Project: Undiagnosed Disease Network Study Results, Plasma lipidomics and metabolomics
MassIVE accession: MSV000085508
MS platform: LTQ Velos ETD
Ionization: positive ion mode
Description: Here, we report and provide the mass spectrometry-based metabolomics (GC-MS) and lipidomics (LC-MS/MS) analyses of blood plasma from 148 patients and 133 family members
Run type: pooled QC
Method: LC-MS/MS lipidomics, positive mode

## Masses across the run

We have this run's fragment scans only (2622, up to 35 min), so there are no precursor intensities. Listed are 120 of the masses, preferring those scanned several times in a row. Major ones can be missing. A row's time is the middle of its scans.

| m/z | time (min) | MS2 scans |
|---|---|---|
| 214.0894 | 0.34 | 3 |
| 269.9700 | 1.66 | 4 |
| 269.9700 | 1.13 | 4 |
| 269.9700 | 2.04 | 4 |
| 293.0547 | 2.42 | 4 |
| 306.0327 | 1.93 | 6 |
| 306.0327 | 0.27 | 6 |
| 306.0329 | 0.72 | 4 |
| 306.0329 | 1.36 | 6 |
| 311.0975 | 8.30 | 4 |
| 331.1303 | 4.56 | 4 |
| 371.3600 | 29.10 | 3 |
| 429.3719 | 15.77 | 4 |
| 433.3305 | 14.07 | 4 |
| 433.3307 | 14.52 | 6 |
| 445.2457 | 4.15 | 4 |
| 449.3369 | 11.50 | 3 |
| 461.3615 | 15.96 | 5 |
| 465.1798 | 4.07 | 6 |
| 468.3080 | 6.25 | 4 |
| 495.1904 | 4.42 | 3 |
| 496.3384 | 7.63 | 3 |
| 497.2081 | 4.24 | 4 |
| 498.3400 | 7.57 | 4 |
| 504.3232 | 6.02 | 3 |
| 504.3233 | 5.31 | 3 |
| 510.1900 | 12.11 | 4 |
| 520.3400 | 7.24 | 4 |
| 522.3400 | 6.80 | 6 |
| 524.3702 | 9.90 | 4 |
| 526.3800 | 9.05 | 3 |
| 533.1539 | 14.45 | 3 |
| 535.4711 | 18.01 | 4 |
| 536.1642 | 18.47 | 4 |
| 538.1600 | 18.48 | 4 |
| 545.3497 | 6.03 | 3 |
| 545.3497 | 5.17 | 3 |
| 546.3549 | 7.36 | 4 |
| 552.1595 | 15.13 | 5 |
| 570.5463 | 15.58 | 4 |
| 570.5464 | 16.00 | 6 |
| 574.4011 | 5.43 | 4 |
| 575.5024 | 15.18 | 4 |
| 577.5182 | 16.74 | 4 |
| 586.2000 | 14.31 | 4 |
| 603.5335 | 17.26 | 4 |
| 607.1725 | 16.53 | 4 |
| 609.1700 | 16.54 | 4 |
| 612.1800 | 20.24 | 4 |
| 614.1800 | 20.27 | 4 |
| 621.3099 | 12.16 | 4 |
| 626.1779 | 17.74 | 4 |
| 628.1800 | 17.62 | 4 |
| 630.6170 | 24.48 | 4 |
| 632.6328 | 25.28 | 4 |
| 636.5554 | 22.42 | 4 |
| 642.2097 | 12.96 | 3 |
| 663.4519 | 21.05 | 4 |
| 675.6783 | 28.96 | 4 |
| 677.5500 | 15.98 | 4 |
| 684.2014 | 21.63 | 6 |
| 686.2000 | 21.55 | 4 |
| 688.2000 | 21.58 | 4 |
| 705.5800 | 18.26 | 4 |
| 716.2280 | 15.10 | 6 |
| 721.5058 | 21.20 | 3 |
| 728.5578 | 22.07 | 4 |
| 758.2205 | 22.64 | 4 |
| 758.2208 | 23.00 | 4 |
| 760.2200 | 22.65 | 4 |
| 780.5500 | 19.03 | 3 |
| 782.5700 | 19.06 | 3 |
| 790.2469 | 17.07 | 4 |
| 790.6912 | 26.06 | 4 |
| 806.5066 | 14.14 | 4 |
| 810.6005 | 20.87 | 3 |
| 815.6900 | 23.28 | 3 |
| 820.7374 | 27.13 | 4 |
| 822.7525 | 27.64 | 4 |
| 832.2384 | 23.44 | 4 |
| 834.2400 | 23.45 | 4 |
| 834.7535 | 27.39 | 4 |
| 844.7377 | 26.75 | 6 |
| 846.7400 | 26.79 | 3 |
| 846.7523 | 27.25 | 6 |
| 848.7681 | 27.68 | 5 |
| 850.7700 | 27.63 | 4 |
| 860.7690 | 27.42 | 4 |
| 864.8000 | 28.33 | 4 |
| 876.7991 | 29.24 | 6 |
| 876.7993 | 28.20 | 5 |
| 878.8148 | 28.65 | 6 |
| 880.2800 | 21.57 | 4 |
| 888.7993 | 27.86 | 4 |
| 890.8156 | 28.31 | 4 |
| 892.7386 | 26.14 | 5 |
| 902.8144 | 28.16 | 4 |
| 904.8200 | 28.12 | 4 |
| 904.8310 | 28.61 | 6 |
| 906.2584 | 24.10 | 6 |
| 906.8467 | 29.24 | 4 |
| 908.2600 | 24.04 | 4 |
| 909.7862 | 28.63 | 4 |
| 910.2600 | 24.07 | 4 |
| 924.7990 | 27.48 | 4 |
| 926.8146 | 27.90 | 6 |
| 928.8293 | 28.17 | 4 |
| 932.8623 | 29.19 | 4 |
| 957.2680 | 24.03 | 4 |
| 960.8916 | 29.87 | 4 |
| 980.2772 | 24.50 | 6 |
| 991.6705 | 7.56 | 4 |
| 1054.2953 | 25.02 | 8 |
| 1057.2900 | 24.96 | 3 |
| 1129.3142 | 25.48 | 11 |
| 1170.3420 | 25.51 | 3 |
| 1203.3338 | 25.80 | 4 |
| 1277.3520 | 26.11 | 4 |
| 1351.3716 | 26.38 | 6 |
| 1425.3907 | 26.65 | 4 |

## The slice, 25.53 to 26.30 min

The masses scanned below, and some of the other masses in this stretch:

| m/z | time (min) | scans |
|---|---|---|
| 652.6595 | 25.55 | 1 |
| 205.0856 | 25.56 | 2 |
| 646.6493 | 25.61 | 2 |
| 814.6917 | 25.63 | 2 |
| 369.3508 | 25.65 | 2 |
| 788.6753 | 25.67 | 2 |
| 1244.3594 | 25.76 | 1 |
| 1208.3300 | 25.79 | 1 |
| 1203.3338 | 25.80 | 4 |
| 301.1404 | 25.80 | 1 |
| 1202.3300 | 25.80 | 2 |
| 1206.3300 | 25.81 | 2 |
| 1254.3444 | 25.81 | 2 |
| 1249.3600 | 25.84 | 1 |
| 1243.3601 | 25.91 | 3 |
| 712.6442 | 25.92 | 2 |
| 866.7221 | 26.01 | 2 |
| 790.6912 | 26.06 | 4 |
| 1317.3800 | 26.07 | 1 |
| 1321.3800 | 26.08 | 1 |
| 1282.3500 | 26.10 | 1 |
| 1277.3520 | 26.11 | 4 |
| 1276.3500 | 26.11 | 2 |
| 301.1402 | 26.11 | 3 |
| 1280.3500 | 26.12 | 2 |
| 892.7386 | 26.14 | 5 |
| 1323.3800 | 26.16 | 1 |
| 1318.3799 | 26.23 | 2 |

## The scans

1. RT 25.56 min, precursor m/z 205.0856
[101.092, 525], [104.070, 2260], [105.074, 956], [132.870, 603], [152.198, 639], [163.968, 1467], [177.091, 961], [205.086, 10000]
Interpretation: Best ion formula, uncertain: C12H13O3+. A better scan would help confirm this.

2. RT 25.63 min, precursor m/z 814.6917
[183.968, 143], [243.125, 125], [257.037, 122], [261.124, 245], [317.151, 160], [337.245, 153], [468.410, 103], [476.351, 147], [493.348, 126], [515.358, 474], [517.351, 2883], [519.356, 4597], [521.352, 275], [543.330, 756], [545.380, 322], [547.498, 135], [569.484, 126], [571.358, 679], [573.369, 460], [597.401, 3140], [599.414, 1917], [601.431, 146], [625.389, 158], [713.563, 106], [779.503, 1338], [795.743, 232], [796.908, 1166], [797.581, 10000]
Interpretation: Best ion formula, uncertain: C51H92NO6+. A better scan would help confirm this. Some main peaks are unassigned, so the spectrum may be mixed.

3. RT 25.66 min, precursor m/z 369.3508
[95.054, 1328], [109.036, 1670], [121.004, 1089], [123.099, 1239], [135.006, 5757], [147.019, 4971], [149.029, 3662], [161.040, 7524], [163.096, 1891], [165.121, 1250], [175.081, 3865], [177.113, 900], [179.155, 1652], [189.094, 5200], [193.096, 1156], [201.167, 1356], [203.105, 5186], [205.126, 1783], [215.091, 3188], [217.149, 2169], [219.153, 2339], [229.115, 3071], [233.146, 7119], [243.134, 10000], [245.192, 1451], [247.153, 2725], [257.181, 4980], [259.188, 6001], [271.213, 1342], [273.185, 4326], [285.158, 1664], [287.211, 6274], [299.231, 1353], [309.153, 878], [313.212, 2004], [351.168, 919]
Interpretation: The ion is C27H45+. A better scan would help confirm this. Some main peaks are unassigned, so the spectrum may be mixed.

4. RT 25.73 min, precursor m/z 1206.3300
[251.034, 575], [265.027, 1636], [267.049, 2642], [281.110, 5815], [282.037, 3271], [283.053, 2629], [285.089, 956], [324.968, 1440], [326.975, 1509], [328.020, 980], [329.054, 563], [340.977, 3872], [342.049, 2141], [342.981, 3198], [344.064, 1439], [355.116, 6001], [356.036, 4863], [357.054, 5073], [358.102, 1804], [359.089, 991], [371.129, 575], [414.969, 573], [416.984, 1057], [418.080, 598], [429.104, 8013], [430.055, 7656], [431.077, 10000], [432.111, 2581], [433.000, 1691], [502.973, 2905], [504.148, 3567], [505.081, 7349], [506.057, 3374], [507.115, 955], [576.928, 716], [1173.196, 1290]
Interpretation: Likely siloxane background ion. A better scan would help confirm this. Confidence 0.93.

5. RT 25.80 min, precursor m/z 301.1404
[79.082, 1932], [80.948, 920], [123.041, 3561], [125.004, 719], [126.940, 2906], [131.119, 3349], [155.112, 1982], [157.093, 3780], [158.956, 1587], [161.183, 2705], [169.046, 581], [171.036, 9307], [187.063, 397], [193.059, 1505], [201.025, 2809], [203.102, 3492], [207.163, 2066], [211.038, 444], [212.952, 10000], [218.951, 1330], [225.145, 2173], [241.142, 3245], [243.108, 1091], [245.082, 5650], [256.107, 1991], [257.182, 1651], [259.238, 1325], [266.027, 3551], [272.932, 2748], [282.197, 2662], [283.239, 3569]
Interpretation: Best ion formula, uncertain: C16H22NaO4+.

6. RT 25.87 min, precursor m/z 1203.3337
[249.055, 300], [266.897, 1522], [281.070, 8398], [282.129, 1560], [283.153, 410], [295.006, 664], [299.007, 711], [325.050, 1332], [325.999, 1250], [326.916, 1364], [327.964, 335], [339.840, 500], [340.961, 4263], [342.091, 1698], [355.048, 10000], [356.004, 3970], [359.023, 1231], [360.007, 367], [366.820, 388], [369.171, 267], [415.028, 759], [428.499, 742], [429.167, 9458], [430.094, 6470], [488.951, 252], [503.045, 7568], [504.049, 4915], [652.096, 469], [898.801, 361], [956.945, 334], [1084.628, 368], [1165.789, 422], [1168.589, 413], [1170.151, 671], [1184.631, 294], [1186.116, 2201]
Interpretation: Likely siloxane background ion. A better scan would help confirm this. Confidence 0.93.

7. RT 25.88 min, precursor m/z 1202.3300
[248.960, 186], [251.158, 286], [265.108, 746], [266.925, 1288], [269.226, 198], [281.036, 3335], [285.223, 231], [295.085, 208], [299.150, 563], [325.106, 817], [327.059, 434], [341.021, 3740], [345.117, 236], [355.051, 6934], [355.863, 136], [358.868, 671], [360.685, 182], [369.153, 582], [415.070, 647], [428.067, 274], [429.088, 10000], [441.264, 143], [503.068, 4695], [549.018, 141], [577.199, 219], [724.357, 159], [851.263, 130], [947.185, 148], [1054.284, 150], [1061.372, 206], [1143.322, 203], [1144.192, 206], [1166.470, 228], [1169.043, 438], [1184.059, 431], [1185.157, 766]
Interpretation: Likely siloxane background ion. A better scan would help confirm this. Confidence 0.93.

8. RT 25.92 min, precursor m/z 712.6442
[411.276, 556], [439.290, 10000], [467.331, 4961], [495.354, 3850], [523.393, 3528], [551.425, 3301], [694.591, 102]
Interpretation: The ion is C43H86NO6+. A better scan would help confirm this. Some main peaks are unassigned, so the spectrum may be mixed.

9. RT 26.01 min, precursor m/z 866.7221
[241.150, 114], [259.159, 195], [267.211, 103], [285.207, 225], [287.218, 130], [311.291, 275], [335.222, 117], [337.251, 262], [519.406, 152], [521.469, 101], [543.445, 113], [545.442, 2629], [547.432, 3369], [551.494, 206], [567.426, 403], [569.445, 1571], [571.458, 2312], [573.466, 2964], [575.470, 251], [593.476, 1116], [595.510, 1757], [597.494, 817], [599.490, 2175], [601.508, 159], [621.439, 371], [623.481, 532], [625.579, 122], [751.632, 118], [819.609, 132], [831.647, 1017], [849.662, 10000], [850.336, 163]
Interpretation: Best ion formula, uncertain: C55H96NO6+.

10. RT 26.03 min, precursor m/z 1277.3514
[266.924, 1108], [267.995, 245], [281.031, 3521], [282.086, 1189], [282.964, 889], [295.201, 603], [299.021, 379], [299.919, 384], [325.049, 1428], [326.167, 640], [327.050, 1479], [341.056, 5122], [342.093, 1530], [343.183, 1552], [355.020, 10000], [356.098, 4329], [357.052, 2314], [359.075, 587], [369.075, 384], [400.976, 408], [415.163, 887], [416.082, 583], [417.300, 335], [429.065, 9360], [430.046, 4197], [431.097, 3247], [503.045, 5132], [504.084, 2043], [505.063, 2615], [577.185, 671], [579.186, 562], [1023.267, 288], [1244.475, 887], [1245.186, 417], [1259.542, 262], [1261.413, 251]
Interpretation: Likely siloxane background ion. A better scan would help confirm this. Confidence 0.93.

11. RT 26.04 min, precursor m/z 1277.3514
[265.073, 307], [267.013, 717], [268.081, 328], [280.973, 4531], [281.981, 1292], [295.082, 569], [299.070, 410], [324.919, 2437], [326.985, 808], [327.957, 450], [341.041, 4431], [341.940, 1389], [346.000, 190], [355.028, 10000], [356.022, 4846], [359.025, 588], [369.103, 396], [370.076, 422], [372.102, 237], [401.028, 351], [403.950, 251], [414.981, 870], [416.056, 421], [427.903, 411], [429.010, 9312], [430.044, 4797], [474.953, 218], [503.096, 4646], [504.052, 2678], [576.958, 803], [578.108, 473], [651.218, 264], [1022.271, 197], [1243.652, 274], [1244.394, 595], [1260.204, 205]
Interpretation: Likely siloxane background ion. A better scan would help confirm this. Confidence 0.93.

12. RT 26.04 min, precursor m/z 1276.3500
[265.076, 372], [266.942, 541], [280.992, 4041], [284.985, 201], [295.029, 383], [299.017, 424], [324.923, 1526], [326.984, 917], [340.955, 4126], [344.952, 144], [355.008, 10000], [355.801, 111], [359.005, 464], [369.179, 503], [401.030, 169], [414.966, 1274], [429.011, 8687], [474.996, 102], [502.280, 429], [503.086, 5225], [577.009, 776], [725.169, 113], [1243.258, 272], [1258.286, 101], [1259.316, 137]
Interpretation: Likely siloxane background ion. A better scan would help confirm this. Confidence 0.93.

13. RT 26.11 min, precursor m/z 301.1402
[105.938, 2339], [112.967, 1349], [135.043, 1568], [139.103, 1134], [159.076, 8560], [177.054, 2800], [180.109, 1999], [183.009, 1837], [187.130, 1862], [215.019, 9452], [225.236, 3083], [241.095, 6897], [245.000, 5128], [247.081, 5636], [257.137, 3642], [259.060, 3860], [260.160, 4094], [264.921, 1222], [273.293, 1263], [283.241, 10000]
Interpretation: Best ion formula, uncertain: C16H22NaO4+. A better scan would help confirm this.

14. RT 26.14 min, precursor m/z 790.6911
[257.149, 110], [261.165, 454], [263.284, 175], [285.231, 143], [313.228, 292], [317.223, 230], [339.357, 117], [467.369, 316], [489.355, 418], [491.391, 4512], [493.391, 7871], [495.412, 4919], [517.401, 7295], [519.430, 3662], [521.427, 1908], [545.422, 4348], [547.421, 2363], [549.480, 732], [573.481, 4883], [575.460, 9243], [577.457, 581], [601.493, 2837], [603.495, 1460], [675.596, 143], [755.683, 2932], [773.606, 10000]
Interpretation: Best ion formula, uncertain: C49H92NO6+. Some main peaks are unassigned, so the spectrum may be mixed.

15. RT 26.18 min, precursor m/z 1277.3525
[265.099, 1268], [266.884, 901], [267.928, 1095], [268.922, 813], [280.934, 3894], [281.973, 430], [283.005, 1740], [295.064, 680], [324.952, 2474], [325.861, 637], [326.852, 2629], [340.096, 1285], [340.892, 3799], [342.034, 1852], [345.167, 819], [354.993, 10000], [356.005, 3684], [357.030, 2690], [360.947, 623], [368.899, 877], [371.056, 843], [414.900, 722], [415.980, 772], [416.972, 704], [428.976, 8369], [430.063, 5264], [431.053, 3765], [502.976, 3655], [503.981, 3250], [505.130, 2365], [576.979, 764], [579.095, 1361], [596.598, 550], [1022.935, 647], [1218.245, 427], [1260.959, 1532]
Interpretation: Likely siloxane background ion. A better scan would help confirm this. Confidence 0.93.

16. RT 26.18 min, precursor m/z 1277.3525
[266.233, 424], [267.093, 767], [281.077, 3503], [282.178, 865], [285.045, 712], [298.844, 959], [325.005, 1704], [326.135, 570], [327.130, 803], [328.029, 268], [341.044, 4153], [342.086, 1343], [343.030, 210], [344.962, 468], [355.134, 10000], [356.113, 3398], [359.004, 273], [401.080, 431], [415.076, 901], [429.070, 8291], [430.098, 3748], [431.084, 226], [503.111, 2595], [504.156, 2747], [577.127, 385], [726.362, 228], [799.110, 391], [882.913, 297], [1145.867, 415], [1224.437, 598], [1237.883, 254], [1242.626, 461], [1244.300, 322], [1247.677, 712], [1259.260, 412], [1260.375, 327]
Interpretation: Likely siloxane background ion. A better scan would help confirm this. Confidence 0.93.

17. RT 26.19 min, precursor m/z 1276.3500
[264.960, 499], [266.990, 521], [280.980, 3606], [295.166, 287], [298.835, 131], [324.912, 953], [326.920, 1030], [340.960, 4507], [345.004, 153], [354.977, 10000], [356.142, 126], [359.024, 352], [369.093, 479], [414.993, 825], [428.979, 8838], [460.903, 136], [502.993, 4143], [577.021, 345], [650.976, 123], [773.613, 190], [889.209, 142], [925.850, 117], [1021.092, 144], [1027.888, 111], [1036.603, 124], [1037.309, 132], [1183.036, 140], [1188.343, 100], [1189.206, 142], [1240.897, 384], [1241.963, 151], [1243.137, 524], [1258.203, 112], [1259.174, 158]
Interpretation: Likely siloxane background ion. A better scan would help confirm this. Confidence 0.93.

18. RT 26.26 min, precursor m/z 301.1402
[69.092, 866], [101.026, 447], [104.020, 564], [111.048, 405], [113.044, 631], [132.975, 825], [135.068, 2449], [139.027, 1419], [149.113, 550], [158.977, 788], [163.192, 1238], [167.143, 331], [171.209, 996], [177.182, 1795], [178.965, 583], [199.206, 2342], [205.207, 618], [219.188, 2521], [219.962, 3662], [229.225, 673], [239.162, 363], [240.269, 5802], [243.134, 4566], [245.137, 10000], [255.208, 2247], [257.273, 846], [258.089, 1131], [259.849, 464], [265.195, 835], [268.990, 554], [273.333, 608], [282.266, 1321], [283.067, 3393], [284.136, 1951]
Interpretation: Best ion formula, uncertain: C16H22NaO4+. A better scan would help confirm this.

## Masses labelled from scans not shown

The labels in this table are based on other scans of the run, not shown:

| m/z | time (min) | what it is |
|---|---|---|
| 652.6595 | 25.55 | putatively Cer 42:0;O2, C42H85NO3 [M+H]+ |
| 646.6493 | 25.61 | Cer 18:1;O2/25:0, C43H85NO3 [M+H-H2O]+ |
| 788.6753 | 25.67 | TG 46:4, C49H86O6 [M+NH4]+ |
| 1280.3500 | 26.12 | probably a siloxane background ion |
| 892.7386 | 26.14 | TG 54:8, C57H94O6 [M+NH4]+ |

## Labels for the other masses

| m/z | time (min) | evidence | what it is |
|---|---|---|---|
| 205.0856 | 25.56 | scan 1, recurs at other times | tentatively C12H13O3+ (perhaps background, or a peak's tail) |
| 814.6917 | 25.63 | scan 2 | tentatively C51H92NO6+ (the spectrum may be mixed) |
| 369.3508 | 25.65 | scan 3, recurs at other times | probably C27H45+ (the spectrum may be mixed) (perhaps background, or a peak's tail) |
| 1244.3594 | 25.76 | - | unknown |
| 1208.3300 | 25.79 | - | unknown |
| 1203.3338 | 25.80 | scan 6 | probably a siloxane background ion |
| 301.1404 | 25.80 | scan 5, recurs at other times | tentatively C16H22NaO4+ (perhaps background, or a peak's tail) |
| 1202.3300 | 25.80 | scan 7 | probably a siloxane background ion |
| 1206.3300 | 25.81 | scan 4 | probably a siloxane background ion |
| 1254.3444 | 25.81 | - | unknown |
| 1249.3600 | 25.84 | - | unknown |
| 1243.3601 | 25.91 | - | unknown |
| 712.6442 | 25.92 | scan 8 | probably C43H86NO6+ (the spectrum may be mixed) |
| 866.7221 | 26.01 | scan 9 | tentatively C55H96NO6+ |
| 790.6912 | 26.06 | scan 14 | tentatively C49H92NO6+ (the spectrum may be mixed) |
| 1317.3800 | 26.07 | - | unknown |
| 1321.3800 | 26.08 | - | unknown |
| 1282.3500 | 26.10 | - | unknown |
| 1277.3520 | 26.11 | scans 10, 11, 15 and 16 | probably a siloxane background ion |
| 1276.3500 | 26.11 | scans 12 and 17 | probably a siloxane background ion |
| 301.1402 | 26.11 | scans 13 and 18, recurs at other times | tentatively C16H22NaO4+ (perhaps background, or a peak's tail) |
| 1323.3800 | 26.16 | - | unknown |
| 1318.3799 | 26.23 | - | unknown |